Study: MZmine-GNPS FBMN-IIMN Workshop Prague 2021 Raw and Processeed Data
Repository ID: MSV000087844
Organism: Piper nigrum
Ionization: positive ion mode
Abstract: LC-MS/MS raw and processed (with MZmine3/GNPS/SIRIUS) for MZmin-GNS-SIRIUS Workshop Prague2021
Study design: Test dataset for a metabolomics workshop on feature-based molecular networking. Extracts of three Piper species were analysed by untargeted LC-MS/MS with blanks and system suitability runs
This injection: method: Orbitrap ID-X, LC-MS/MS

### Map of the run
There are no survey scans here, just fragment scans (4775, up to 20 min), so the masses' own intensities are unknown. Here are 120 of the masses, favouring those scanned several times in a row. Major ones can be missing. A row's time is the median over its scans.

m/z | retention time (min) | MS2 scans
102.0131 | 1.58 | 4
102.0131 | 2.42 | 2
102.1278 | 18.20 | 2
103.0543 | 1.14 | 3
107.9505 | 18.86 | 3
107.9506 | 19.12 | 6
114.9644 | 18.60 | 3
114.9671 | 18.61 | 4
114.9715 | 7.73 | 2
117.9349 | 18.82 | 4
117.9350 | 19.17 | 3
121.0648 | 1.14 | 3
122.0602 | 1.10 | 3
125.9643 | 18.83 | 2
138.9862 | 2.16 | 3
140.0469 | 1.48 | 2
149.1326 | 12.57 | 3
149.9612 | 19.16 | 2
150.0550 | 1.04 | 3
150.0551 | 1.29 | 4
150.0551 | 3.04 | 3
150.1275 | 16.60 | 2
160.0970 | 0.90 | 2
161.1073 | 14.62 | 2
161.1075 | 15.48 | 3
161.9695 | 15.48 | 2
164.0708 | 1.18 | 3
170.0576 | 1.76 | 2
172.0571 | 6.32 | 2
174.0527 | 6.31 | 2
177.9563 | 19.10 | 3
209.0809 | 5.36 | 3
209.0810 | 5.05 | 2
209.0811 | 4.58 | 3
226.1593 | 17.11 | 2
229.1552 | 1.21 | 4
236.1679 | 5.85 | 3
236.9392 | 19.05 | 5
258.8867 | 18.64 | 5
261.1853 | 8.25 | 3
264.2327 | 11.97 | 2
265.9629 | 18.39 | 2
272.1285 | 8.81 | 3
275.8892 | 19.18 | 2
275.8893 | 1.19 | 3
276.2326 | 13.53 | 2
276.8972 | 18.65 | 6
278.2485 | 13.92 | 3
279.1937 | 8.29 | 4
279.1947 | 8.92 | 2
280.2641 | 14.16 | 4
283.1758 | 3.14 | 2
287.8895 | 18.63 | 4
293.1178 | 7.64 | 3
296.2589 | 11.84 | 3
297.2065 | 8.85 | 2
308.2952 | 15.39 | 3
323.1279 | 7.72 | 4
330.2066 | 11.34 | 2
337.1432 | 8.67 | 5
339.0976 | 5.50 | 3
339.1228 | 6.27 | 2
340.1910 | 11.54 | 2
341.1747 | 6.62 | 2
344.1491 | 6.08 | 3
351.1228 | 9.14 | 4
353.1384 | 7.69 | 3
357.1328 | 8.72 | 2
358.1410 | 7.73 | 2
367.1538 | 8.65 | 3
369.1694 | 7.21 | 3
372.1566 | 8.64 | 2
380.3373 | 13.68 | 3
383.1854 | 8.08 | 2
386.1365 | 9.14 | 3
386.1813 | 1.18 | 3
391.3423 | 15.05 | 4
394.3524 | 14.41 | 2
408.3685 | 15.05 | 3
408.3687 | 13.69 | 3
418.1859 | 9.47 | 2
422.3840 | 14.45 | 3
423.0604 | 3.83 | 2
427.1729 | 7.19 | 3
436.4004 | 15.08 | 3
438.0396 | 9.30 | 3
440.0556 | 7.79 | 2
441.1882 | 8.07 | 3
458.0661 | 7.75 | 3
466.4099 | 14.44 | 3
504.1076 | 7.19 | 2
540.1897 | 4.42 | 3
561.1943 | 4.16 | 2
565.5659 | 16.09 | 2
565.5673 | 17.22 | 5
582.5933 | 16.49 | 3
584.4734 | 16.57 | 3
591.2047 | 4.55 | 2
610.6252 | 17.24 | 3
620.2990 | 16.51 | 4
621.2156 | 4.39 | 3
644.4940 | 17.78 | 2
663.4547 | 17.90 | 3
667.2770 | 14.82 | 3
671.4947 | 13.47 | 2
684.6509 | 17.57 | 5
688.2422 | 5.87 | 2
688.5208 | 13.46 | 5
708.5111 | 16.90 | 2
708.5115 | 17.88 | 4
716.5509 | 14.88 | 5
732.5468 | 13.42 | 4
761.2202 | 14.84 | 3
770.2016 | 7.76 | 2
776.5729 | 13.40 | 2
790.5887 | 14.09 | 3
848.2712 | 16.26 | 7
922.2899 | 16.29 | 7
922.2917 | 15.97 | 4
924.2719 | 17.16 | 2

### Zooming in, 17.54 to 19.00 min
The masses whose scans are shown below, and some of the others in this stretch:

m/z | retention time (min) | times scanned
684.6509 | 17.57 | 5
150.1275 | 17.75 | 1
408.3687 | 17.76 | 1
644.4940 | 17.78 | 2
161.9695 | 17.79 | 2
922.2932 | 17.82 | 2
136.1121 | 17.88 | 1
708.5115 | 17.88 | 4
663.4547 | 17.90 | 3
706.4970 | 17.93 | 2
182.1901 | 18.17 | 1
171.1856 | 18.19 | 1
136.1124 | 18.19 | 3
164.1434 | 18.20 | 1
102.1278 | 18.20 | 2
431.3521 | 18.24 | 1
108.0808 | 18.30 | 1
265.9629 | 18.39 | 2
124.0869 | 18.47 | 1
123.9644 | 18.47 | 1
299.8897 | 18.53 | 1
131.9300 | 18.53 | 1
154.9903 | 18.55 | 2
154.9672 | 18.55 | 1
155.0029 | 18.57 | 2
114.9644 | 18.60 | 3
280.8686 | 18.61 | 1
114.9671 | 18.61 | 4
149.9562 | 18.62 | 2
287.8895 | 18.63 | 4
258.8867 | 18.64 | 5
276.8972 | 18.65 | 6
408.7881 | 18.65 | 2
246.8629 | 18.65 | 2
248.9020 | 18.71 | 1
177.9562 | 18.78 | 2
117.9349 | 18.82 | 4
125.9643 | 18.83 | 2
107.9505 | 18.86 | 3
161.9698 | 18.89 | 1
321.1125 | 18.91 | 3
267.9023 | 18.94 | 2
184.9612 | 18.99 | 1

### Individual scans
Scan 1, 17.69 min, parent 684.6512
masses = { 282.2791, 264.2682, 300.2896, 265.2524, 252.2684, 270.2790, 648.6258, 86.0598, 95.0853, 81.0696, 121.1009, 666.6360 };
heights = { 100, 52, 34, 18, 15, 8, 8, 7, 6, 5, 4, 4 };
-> Composition C42H86NO5+; not identified further.
Peak assignments:
- 666.6360 C42H84NO4+ loss of H2O
- 648.6258 C42H82NO3+ loss of 2 H2O
- 300.2896 C18H38NO2+
- 282.2791 C18H36NO+
- 270.2790 C17H36NO+
- 265.2524 C18H33O+
- 264.2682 C18H34N+
- 252.2684 C17H34N+
- 121.1009 C9H13+
- 95.0853 C7H11+
- 86.0598 C4H8NO+
- 81.0696 C6H9+

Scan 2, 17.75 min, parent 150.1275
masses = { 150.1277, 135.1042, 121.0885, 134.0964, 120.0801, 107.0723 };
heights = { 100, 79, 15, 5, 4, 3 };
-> Composition C10H16N+; not identified further.
Peak assignments:
- 150.1277 precursor
- 135.1042 C9H13N+•
- 134.0964 C9H12N+ loss of CH4
- 121.0885 C8H11N+•
- 120.0801 C8H10N+ loss of C2H6

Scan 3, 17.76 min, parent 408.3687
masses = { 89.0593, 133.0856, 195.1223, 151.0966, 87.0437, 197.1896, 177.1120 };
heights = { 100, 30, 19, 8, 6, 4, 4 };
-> Likely formula C22H46O5 ([M+NH4]+, ion C22H50NO5+). Class: Organooxygen compounds.
Candidates for C22H46O5 [M+NH4]+, with the chance of each:
- 2-[2-[2-(2-tetradecoxyethoxy)ethoxy]ethoxy]ethanol, CCCCCCCCCCCCCCOCCOCCOCCOCCO 0.58
- other 0.42
Peak assignments:
- 197.1896 C13H25O+
- 195.1223 C8H19O5+
- 151.0966 C6H15O4+
- 87.0437 C4H7O2+

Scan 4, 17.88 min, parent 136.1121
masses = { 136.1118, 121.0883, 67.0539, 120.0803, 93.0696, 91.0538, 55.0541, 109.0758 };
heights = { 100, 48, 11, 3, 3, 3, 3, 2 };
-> Composition C9H14N+; not identified further.
Peak assignments:
- 136.1118 precursor
- 121.0883 C8H11N+•
- 120.0803 C8H10N+ loss of CH4
- 93.0696 C7H9+ loss of C2H5N
- 91.0538 C7H7+ loss of C2H7N
- 67.0539 C5H7+ loss of C4H7N
- 55.0541 C4H7+ loss of C5H7N

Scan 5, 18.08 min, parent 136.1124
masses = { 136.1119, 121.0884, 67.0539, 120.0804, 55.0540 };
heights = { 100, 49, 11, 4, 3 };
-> Composition C9H14N+; not identified further.
Peak assignments:
- 136.1119 precursor
- 121.0884 C8H11N+•
- 120.0804 C8H10N+ loss of CH4
- 67.0539 C5H7+ loss of C4H7N
- 55.0540 C4H7+ loss of C5H7N

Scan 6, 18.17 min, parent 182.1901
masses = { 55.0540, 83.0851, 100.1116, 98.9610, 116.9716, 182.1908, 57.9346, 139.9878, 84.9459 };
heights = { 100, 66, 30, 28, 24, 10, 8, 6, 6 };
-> Composition C12H24N+; not identified further. Class: Organonitrogen compounds.
Peak assignments:
- 182.1908 precursor
- 100.1116 C6H14N+ loss of C6H10
- 83.0851 C6H11+ loss of C6H13N
- 55.0540 C4H7+

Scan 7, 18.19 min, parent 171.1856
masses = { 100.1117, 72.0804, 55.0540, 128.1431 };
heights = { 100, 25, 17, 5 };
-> Composition C10H23N2+; not identified further.
Peak assignments:
- 128.1431 C8H18N+ loss of C2H5N
- 100.1117 C6H14N+ loss of C4H9N
- 72.0804 C4H10N+ loss of C6H13N
- 55.0540 C4H7+

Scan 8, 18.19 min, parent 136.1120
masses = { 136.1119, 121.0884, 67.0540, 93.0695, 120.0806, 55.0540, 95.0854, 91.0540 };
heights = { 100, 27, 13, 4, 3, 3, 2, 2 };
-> Composition C9H14N+; not identified further.
Peak assignments:
- 136.1119 precursor
- 121.0884 C8H11N+•
- 120.0806 C8H10N+ loss of CH4
- 95.0854 C7H11+ loss of C2H3N
- 93.0695 C7H9+ loss of C2H5N
- 91.0540 C7H7+ loss of C2H7N
- 67.0540 C5H7+ loss of C4H7N
- 55.0540 C4H7+ loss of C5H7N

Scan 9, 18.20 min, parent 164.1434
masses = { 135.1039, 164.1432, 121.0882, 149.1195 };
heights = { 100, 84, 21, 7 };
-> Likely formula C11H17N ([M+H]+, ion C11H18N+).
Candidates for C11H17N [M+H]+, with the chance of each:
- 2,4,6-trimethyl-3-propylpyridine, CCCc1c(C)cc(C)nc1C 0.24
- 2,6-dipropylpyridine, CCCc1cccc(CCC)n1 0.13
- 3,4,6-trimethyl-2-propylpyridine, CCCc1nc(C)cc(C)c1C 0.05
- other 0.58
Peak assignments:
- 164.1432 precursor
- 135.1039 C9H13N+•
- 121.0882 C8H11N+•

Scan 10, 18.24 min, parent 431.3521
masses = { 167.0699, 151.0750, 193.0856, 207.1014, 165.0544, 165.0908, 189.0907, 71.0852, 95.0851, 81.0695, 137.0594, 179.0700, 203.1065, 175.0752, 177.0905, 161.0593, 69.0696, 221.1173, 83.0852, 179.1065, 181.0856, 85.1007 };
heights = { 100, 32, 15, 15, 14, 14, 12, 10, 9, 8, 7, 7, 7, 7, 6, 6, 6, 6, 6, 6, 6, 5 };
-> Composition C28H47O3+; not identified further.
Peak assignments:
- 221.1173 C13H17O3+
- 207.1014 C12H15O3+
- 203.1065 C13H15O2+
- 193.0856 C11H13O3+
- 189.0907 C12H13O2+
- 181.0856 C10H13O3+
- 179.1065 C11H15O2+
- 179.0700 C10H11O3+
- 177.0905 C11H13O2+
- 175.0752 C11H11O2+
- 167.0699 C9H11O3+
- 165.0908 C10H13O2+
- 165.0544 C9H9O3+
- 161.0593 C10H9O2+
- 151.0750 C9H11O2+
- 137.0594 C8H9O2+
- 95.0851 C7H11+
- 85.1007 C6H13+
- 83.0852 C6H11+
- 81.0695 C6H9+
- 71.0852 C5H11+
- 69.0696 C5H9+

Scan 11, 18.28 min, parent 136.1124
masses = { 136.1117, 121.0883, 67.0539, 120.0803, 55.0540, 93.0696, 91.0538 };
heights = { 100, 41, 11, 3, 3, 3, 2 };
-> Composition C9H14N+; not identified further.
Peak assignments:
- 136.1117 precursor
- 121.0883 C8H11N+•
- 120.0803 C8H10N+ loss of CH4
- 93.0696 C7H9+ loss of C2H5N
- 91.0538 C7H7+ loss of C2H7N
- 67.0539 C5H7+ loss of C4H7N
- 55.0540 C4H7+ loss of C5H7N

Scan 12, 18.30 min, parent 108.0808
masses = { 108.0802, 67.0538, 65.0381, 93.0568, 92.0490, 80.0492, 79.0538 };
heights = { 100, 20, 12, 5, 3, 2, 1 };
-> Composition C7H10N+; not identified further. Class: Pyridines and derivatives.
Peak assignments:
- 108.0802 precursor
- 93.0568 C6H7N+•
- 92.0490 C6H6N+ loss of CH4
- 80.0492 C5H6N+ loss of C2H4
- 79.0538 C6H7+ loss of CH3N
- 67.0538 C5H7+ loss of C2H3N
- 65.0381 C5H5+ loss of C2H5N

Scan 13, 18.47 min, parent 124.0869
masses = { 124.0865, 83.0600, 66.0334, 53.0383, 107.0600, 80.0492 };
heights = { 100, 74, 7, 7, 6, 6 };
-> Composition C6H10N3+; not identified further. Class: Diazines.
Peak assignments:
- 124.0865 precursor
- 107.0600 C6H7N2+ loss of NH3
- 83.0600 C4H7N2+ loss of C2H3N
- 80.0492 C5H6N+ loss of CH4N2
- 66.0334 C4H4N+ loss of C2H6N2
- 53.0383 C4H5+ loss of C2H5N3

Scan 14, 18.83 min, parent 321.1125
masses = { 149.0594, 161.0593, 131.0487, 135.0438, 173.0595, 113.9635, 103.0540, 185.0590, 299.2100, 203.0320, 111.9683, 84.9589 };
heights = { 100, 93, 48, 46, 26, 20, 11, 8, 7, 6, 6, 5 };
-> Composition C20H17O4+; not identified further.
Peak assignments:
- 185.0590 C12H9O2+
- 173.0595 C11H9O2+
- 161.0593 C10H9O2+
- 149.0594 C9H9O2+
- 135.0438 C8H7O2+
- 131.0487 C9H7O+
- 103.0540 C8H7+

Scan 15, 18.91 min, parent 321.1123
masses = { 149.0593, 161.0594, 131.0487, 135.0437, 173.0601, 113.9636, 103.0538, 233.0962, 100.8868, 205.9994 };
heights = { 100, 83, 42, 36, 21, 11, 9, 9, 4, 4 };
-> Composition C20H17O4+; not identified further.
Peak assignments:
- 233.0962 C17H13O+ loss of C3H4O3
- 173.0601 C11H9O2+
- 161.0594 C10H9O2+
- 149.0593 C9H9O2+
- 135.0437 C8H7O2+
- 131.0487 C9H7O+
- 103.0538 C8H7+

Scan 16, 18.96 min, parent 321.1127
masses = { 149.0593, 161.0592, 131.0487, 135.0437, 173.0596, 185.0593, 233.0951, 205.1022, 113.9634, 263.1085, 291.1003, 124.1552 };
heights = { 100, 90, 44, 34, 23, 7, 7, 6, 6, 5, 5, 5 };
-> Composition C20H17O4+; not identified further.
Peak assignments:
- 291.1003 C19H15O3+ loss of CH2O
- 233.0951 C17H13O+ loss of C3H4O3
- 185.0593 C12H9O2+
- 173.0596 C11H9O2+
- 161.0592 C10H9O2+
- 149.0593 C9H9O2+
- 135.0437 C8H7O2+
- 131.0487 C9H7O+

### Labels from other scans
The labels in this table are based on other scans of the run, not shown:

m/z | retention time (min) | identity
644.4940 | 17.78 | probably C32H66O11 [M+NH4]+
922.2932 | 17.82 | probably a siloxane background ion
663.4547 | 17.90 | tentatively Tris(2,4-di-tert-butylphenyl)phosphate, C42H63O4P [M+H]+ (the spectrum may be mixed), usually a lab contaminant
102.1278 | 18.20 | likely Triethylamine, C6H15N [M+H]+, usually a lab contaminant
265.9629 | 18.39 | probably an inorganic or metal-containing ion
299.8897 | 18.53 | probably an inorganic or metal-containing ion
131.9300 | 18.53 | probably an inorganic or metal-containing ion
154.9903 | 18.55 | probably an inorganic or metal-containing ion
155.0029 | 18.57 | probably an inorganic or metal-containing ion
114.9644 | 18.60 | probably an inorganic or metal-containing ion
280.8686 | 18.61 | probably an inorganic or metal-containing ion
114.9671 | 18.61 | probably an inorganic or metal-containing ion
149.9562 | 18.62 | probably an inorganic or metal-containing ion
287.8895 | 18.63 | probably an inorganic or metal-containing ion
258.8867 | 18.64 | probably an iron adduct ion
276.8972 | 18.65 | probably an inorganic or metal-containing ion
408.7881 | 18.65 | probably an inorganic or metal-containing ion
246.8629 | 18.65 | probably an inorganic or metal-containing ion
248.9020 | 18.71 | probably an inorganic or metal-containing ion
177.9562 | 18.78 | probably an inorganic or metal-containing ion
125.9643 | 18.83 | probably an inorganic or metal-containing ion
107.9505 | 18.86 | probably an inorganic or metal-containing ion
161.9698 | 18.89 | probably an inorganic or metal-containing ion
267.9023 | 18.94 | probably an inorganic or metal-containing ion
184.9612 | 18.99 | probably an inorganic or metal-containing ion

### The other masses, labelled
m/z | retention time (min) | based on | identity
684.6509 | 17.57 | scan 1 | C42H86NO5+
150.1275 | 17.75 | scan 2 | C10H16N+
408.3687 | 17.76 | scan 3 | probably C22H46O5 [M+NH4]+
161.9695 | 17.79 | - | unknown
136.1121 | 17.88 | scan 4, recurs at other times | C9H14N+ (perhaps background, or a peak's tail)
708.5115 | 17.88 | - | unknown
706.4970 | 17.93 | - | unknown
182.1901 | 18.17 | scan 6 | C12H24N+
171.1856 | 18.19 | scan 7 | C10H23N2+
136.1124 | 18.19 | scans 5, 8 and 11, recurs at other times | C9H14N+ (perhaps background, or a peak's tail)
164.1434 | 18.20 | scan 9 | probably C11H17N [M+H]+
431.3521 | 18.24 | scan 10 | C28H47O3+
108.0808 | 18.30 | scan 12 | C7H10N+
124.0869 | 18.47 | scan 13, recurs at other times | C6H10N3+ (perhaps background, or a peak's tail)
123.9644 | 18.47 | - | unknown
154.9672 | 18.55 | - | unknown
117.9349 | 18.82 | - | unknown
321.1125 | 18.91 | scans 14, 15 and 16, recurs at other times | C20H17O4+ (perhaps background, or a peak's tail)